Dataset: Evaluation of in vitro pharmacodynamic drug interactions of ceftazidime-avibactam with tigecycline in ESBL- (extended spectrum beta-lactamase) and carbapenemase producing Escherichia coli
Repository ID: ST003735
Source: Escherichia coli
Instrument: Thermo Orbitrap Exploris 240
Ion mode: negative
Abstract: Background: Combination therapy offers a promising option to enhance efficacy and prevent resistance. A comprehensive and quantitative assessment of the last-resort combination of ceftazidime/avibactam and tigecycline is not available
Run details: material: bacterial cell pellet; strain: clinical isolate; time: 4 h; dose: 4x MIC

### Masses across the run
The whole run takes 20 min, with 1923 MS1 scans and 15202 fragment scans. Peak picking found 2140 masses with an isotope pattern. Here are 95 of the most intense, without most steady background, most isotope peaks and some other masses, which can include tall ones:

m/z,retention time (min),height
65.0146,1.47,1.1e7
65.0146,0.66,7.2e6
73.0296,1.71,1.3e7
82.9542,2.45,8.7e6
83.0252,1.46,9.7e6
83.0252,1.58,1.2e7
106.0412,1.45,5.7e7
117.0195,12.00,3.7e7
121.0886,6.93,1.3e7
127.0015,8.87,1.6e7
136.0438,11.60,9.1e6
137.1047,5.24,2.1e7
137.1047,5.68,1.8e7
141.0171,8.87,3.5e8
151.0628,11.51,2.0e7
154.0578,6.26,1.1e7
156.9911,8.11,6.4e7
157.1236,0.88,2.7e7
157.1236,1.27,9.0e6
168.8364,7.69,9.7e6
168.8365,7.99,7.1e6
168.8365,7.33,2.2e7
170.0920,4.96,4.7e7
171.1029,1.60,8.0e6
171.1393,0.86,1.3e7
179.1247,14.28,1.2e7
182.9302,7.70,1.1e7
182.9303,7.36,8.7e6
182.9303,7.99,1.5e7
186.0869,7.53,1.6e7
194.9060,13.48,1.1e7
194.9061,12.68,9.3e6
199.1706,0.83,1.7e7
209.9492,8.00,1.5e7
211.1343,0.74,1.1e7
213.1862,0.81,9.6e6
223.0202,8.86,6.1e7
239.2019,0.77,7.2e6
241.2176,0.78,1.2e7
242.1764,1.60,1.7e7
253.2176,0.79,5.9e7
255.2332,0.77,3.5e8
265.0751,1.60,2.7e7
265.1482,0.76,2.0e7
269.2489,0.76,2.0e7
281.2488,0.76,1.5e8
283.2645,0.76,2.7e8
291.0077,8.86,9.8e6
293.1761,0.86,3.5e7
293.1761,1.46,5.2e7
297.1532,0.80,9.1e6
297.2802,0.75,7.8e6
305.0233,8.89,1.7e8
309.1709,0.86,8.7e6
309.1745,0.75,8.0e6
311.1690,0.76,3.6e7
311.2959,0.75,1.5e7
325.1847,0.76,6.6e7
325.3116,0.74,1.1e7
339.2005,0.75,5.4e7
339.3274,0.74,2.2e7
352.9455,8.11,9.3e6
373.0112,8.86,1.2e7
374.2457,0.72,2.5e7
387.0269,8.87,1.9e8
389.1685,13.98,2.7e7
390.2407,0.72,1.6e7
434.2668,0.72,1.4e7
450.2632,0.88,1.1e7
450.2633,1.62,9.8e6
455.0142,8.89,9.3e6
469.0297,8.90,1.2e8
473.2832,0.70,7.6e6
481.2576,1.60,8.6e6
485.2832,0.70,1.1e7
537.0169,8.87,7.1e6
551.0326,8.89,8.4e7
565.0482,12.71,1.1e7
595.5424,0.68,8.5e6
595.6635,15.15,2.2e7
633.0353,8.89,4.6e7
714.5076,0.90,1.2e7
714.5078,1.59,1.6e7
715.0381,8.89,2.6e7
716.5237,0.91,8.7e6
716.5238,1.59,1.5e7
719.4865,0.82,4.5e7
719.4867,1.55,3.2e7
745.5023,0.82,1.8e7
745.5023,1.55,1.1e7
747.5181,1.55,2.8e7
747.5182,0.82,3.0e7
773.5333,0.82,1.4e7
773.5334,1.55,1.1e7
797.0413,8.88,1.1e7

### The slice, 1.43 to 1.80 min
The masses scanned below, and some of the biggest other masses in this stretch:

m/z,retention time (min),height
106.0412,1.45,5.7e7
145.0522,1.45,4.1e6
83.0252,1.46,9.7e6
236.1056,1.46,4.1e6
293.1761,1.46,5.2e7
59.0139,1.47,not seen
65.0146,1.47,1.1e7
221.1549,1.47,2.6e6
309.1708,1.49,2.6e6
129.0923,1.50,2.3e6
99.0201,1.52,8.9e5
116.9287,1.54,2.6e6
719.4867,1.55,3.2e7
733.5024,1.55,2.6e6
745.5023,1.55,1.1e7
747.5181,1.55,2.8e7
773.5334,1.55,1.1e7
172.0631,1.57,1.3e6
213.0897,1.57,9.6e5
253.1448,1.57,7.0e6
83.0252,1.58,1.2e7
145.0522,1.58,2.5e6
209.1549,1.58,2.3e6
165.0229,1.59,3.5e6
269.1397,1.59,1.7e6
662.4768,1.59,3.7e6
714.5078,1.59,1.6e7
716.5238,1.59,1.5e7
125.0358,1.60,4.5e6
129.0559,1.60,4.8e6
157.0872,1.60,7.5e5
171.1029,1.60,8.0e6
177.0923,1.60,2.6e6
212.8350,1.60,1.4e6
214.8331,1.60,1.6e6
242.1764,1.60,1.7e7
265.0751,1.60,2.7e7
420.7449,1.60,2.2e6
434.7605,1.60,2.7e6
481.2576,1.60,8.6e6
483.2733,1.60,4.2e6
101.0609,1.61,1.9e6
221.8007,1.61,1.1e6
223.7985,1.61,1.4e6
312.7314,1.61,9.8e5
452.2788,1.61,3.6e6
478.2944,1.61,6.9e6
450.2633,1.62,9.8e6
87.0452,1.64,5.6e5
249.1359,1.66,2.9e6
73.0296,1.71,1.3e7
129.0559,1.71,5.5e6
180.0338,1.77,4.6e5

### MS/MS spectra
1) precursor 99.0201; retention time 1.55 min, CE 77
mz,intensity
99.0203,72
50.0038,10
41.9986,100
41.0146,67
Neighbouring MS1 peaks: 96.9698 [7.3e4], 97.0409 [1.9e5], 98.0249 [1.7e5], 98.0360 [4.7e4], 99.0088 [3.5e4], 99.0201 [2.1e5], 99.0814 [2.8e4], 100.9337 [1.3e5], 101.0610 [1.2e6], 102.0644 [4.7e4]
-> Ion formula C3H3N2O2-; adduct and structure open. Confidence 0.99.
Assigned peaks: 99.0203 C3H3N2O2- precursor; 41.9986 CNO- (loss of C2H3NO)
Structure candidates for C3H4N2O2 [M-H]-, most likely first: Hydantoin, O=C1CNC(=O)N1, p=0.10; none of these, p=0.90

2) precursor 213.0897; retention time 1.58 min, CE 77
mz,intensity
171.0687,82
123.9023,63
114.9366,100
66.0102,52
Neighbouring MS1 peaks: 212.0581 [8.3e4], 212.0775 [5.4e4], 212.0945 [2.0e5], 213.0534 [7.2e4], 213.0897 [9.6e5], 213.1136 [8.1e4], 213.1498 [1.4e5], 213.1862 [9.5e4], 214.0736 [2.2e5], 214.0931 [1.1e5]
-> Ion formula C10H9N6-; adduct and structure open. This scan alone may not settle the call.

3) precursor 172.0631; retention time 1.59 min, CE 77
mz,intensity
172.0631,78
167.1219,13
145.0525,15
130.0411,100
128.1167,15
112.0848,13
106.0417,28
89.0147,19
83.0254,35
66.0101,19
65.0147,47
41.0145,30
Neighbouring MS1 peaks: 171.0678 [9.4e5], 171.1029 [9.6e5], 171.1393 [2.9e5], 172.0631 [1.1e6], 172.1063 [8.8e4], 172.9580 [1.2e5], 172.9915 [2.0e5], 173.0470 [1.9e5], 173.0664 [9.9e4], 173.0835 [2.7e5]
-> Ion formula C8H6N5-; adduct and structure open. Confidence 1.00.
Assigned peaks: 172.0631 C8H6N5- precursor; 145.0525 C7H5N4- (loss of HCN); 130.0411 C7H4N3- (loss of CH2N2); 106.0417 C5H4N3- (loss of C3H2N2); 65.0147 C3HN2-

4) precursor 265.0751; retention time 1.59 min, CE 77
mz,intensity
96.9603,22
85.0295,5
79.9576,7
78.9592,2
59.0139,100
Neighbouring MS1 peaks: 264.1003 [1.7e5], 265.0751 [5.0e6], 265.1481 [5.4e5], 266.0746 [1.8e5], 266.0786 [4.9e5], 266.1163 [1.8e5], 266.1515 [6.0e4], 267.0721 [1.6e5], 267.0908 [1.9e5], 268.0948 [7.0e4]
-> C10H17O6S-; most likely C10H18O6S as [M-H]-. No structure assigned. This scan alone may not settle the call. Confidence 0.72.
Assigned peaks: 96.9603 HO4S-; 85.0295 C4H5O2-; 59.0139 C2H3O2-

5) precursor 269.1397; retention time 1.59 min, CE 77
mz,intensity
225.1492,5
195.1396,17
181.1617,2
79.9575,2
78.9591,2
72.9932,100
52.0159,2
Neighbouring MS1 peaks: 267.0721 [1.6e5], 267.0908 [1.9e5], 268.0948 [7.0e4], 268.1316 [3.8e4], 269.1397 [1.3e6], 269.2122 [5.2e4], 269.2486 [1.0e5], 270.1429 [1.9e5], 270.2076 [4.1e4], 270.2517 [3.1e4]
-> Tentatively O=C(O)C(O)C(C(=O)O)C12CCCCC1CCCC2 (C14H22O5, [M-H]-). Confidence 0.51.
Assigned peaks: 225.1492 C13H21O3- (loss of CO2); 195.1396 C12H19O2- (loss of C2H2O3); 72.9932 C2HO3-
Structure candidates for C14H22O5 [M-H]-, most likely first: O=C(O)C(O)C(C(=O)O)C12CCCCC1CCCC2, p=0.51; O=C(O)C(O)C(C(=O)O)C1CCCC2CCCCC21, p=0.05; none of these, p=0.44

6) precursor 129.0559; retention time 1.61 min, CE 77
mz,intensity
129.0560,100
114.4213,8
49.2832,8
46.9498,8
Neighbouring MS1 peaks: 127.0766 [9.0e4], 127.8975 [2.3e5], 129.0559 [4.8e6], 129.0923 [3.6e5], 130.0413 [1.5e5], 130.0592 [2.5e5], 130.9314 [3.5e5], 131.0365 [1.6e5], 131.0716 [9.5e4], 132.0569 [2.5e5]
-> Ion formula C6H9O3-; adduct and structure open. This scan alone may not settle the call.

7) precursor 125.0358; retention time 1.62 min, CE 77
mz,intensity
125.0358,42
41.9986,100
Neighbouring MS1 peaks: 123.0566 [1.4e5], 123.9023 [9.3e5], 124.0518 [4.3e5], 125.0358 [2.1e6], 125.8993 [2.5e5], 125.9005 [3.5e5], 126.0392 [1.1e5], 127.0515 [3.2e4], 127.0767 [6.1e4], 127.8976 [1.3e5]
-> Ion formula C5H5N2O2-; adduct and structure open. This scan alone may not settle the call. Confidence 0.98.
Assigned peaks: 125.0358 C5H5N2O2- precursor; 41.9986 CNO- (loss of C4H5NO)
Structure candidates for C5H6N2O2 [M-H]-, most likely first: Thymine, Cc1cnc(O)nc1O, p=0.43; 6-methyl-1H-pyrimidine-2,4-dione, Cc1cc(=O)[nH]c(=O)[nH]1, p=0.05; 2-methylimidazole-2-carboxylic acid, CC1(C(=O)O)N=CC=N1, p=0.04; none of these, p=0.48

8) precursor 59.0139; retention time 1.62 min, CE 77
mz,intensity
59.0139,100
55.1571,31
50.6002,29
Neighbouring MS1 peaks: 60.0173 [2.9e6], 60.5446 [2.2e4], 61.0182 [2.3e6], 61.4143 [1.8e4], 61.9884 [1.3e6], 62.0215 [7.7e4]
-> Ion formula C2H3O2-; adduct and structure open. This scan alone may not settle the call.

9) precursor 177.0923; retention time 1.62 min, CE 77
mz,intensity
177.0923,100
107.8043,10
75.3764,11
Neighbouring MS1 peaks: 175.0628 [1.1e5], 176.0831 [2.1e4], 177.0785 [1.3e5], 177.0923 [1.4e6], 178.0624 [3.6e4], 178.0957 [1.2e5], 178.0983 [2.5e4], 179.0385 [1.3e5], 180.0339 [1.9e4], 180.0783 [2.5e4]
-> Ion formula C11H13O2-; adduct and structure open. This scan alone may not settle the call.

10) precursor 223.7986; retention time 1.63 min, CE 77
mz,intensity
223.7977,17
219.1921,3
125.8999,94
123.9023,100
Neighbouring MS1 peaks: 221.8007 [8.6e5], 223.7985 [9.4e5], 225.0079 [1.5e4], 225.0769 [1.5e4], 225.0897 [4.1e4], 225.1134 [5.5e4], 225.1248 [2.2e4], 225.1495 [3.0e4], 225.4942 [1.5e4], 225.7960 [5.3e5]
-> Reads as inorganic or metal-containing ion. This scan alone may not settle the call. Confidence 0.78.

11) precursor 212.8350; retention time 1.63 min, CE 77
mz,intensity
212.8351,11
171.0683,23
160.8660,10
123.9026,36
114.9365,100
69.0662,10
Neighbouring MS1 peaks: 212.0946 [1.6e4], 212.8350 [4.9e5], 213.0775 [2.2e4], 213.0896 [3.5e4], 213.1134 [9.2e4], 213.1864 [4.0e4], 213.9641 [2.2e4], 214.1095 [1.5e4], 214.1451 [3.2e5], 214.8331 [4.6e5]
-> Reads as inorganic or metal-containing ion. Confidence 0.80.

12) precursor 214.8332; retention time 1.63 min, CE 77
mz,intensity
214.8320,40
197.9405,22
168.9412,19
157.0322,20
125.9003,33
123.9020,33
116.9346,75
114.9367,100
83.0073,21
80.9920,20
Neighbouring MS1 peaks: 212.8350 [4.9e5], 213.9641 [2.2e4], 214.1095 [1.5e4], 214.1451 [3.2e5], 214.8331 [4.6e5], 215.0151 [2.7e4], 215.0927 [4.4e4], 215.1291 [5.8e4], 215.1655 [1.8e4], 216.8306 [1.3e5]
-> Reads as inorganic or metal-containing ion. Confidence 0.80.

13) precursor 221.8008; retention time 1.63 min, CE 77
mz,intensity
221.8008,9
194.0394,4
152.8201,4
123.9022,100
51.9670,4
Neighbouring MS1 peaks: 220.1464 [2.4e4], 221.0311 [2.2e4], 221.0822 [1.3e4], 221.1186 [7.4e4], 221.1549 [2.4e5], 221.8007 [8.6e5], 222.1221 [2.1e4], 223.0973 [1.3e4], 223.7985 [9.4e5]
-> Reads as inorganic or metal-containing ion. Confidence 0.65.

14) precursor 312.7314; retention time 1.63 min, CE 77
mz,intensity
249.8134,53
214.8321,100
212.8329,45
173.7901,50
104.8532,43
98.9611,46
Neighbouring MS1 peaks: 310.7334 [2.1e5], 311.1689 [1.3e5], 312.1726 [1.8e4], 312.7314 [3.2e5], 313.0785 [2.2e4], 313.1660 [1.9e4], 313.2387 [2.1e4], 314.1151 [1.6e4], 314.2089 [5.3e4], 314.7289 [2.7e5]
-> Reads as inorganic or metal-containing ion. Confidence 0.65.

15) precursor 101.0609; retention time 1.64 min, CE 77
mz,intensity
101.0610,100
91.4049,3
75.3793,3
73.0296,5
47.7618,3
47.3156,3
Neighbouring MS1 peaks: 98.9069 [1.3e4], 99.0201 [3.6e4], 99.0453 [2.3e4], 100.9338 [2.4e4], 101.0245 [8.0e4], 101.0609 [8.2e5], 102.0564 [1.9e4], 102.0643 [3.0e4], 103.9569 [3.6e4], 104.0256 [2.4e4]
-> Ion formula C5H9O2-; adduct and structure open. This scan alone may not settle the call.

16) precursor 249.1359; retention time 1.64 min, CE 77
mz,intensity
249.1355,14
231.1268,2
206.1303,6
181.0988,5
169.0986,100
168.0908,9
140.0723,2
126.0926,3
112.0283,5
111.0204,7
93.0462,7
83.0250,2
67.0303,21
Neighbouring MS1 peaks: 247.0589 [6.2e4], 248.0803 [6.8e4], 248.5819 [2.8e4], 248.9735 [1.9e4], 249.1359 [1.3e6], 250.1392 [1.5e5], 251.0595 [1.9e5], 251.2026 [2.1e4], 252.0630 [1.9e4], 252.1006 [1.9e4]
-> Tentatively Cyclo(histidyl-leucyl), CC(C)CC1NC(=O)C(Cc2cnc[nH]2)NC1=O or a related isomer (C12H18N4O2, [M-H]-). Confidence 0.67.
Assigned peaks: 249.1355 C12H17N4O2- precursor; 206.1303 C11H16N3O- (loss of HNCO); 181.0988 C9H13N2O2- (loss of C3H4N2); 169.0986 C8H13N2O2- (loss of C4H4N2); 111.0204 C4H3N2O2-; 93.0462 C5H5N2-; 67.0303 C3H3N2-

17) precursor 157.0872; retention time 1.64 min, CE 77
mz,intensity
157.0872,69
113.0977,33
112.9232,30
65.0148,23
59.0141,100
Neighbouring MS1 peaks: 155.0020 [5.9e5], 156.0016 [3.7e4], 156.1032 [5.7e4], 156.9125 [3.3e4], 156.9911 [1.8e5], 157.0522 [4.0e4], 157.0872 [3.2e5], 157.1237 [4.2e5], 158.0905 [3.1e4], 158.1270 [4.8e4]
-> C8H13O3-; most likely C8H14O3 as [M-H]-. No structure assigned. Confidence 0.89. The spectrum may be mixed.
Assigned peaks: 157.0872 C8H13O3- precursor; 113.0977 C7H13O- (loss of CO2); 59.0141 C2H3O2- (loss of C6H10O)
Structure candidates for C8H14O3 [M-H]-, most likely first: 5-hydroxy-4-(2-methylpropyl)oxolan-2-one, CC(C)CC1CC(=O)OC1O, p=0.09; 4-tert-butyl-5-hydroxyoxolan-2-one, CC(C)(C)C1CC(=O)OC1O, p=0.06; none of these, p=0.85

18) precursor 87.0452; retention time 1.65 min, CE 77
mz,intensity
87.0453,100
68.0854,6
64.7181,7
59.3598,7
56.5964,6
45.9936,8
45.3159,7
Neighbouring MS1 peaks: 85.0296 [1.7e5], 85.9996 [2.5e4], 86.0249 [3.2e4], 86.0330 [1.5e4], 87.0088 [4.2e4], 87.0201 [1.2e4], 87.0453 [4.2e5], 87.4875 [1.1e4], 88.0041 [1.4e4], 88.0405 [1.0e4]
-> Best ion formula, uncertain: C4H7O2-. This scan alone may not settle the call.

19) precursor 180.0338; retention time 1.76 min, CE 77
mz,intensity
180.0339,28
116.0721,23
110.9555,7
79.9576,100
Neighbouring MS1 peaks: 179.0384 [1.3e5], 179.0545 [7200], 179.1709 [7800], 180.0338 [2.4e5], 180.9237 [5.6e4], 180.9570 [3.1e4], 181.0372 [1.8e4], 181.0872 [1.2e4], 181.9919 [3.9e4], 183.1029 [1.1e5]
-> C5H10NO4S-; most likely C5H11NO4S as [M-H]-. No structure assigned. Confidence 0.91.
Assigned peaks: 180.0339 C5H10NO4S- precursor; 116.0721 C5H10NO2- (loss of O2S)

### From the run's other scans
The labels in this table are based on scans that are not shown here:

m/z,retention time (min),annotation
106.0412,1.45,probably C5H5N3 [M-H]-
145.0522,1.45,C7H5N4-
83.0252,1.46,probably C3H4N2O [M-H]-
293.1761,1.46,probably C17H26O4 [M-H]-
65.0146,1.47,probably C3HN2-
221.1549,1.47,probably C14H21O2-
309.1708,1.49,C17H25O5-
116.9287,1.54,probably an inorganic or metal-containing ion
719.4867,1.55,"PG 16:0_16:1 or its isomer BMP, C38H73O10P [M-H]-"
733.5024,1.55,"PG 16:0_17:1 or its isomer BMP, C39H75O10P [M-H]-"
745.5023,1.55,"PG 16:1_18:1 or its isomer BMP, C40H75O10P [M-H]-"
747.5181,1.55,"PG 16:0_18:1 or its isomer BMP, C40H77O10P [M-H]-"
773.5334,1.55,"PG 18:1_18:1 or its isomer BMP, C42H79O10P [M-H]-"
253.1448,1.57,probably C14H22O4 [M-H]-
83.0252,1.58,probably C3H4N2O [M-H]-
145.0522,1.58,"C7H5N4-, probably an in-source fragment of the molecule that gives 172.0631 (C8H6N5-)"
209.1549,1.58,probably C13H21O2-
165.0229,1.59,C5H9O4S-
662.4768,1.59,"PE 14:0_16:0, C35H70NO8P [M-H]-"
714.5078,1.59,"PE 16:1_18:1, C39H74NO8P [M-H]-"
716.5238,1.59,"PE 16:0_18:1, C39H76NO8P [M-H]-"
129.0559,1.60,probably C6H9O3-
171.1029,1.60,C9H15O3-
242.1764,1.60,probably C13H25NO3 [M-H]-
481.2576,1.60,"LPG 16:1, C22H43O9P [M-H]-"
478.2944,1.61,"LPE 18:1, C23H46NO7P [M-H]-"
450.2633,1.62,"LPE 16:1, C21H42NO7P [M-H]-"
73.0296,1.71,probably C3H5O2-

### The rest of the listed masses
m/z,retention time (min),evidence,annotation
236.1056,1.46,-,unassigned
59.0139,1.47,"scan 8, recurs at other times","probably C2H3O2- (not in the survey scan, so doubtful) (perhaps background, or a peak's tail)"
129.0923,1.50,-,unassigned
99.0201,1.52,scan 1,C3H3N2O2-
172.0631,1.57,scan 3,C8H6N5-
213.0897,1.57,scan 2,probably C10H9N6-
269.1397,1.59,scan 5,"tentatively O=C(O)C(O)C(C(=O)O)C12CCCCC1CCCC2, C14H22O5 [M-H]-"
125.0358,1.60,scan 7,probably C5H5N2O2-
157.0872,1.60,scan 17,probably C8H14O3 [M-H]- (the spectrum may be mixed)
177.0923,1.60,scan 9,probably C11H13O2-
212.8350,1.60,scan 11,probably an inorganic or metal-containing ion
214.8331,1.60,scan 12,probably an inorganic or metal-containing ion
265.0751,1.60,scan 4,probably C10H18O6S [M-H]-
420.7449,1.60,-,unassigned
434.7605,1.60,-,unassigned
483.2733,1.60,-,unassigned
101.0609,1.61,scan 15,probably C5H9O2-
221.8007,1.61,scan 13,probably an inorganic or metal-containing ion
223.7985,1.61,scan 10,probably an inorganic or metal-containing ion
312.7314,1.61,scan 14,probably an inorganic or metal-containing ion
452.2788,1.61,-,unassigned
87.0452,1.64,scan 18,tentatively C4H7O2-
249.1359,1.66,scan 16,"tentatively Cyclo(histidyl-leucyl) or an isomer, C12H18N4O2 [M-H]-"
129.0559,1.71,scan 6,probably C6H9O3-
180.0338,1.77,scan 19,probably C5H11NO4S [M-H]-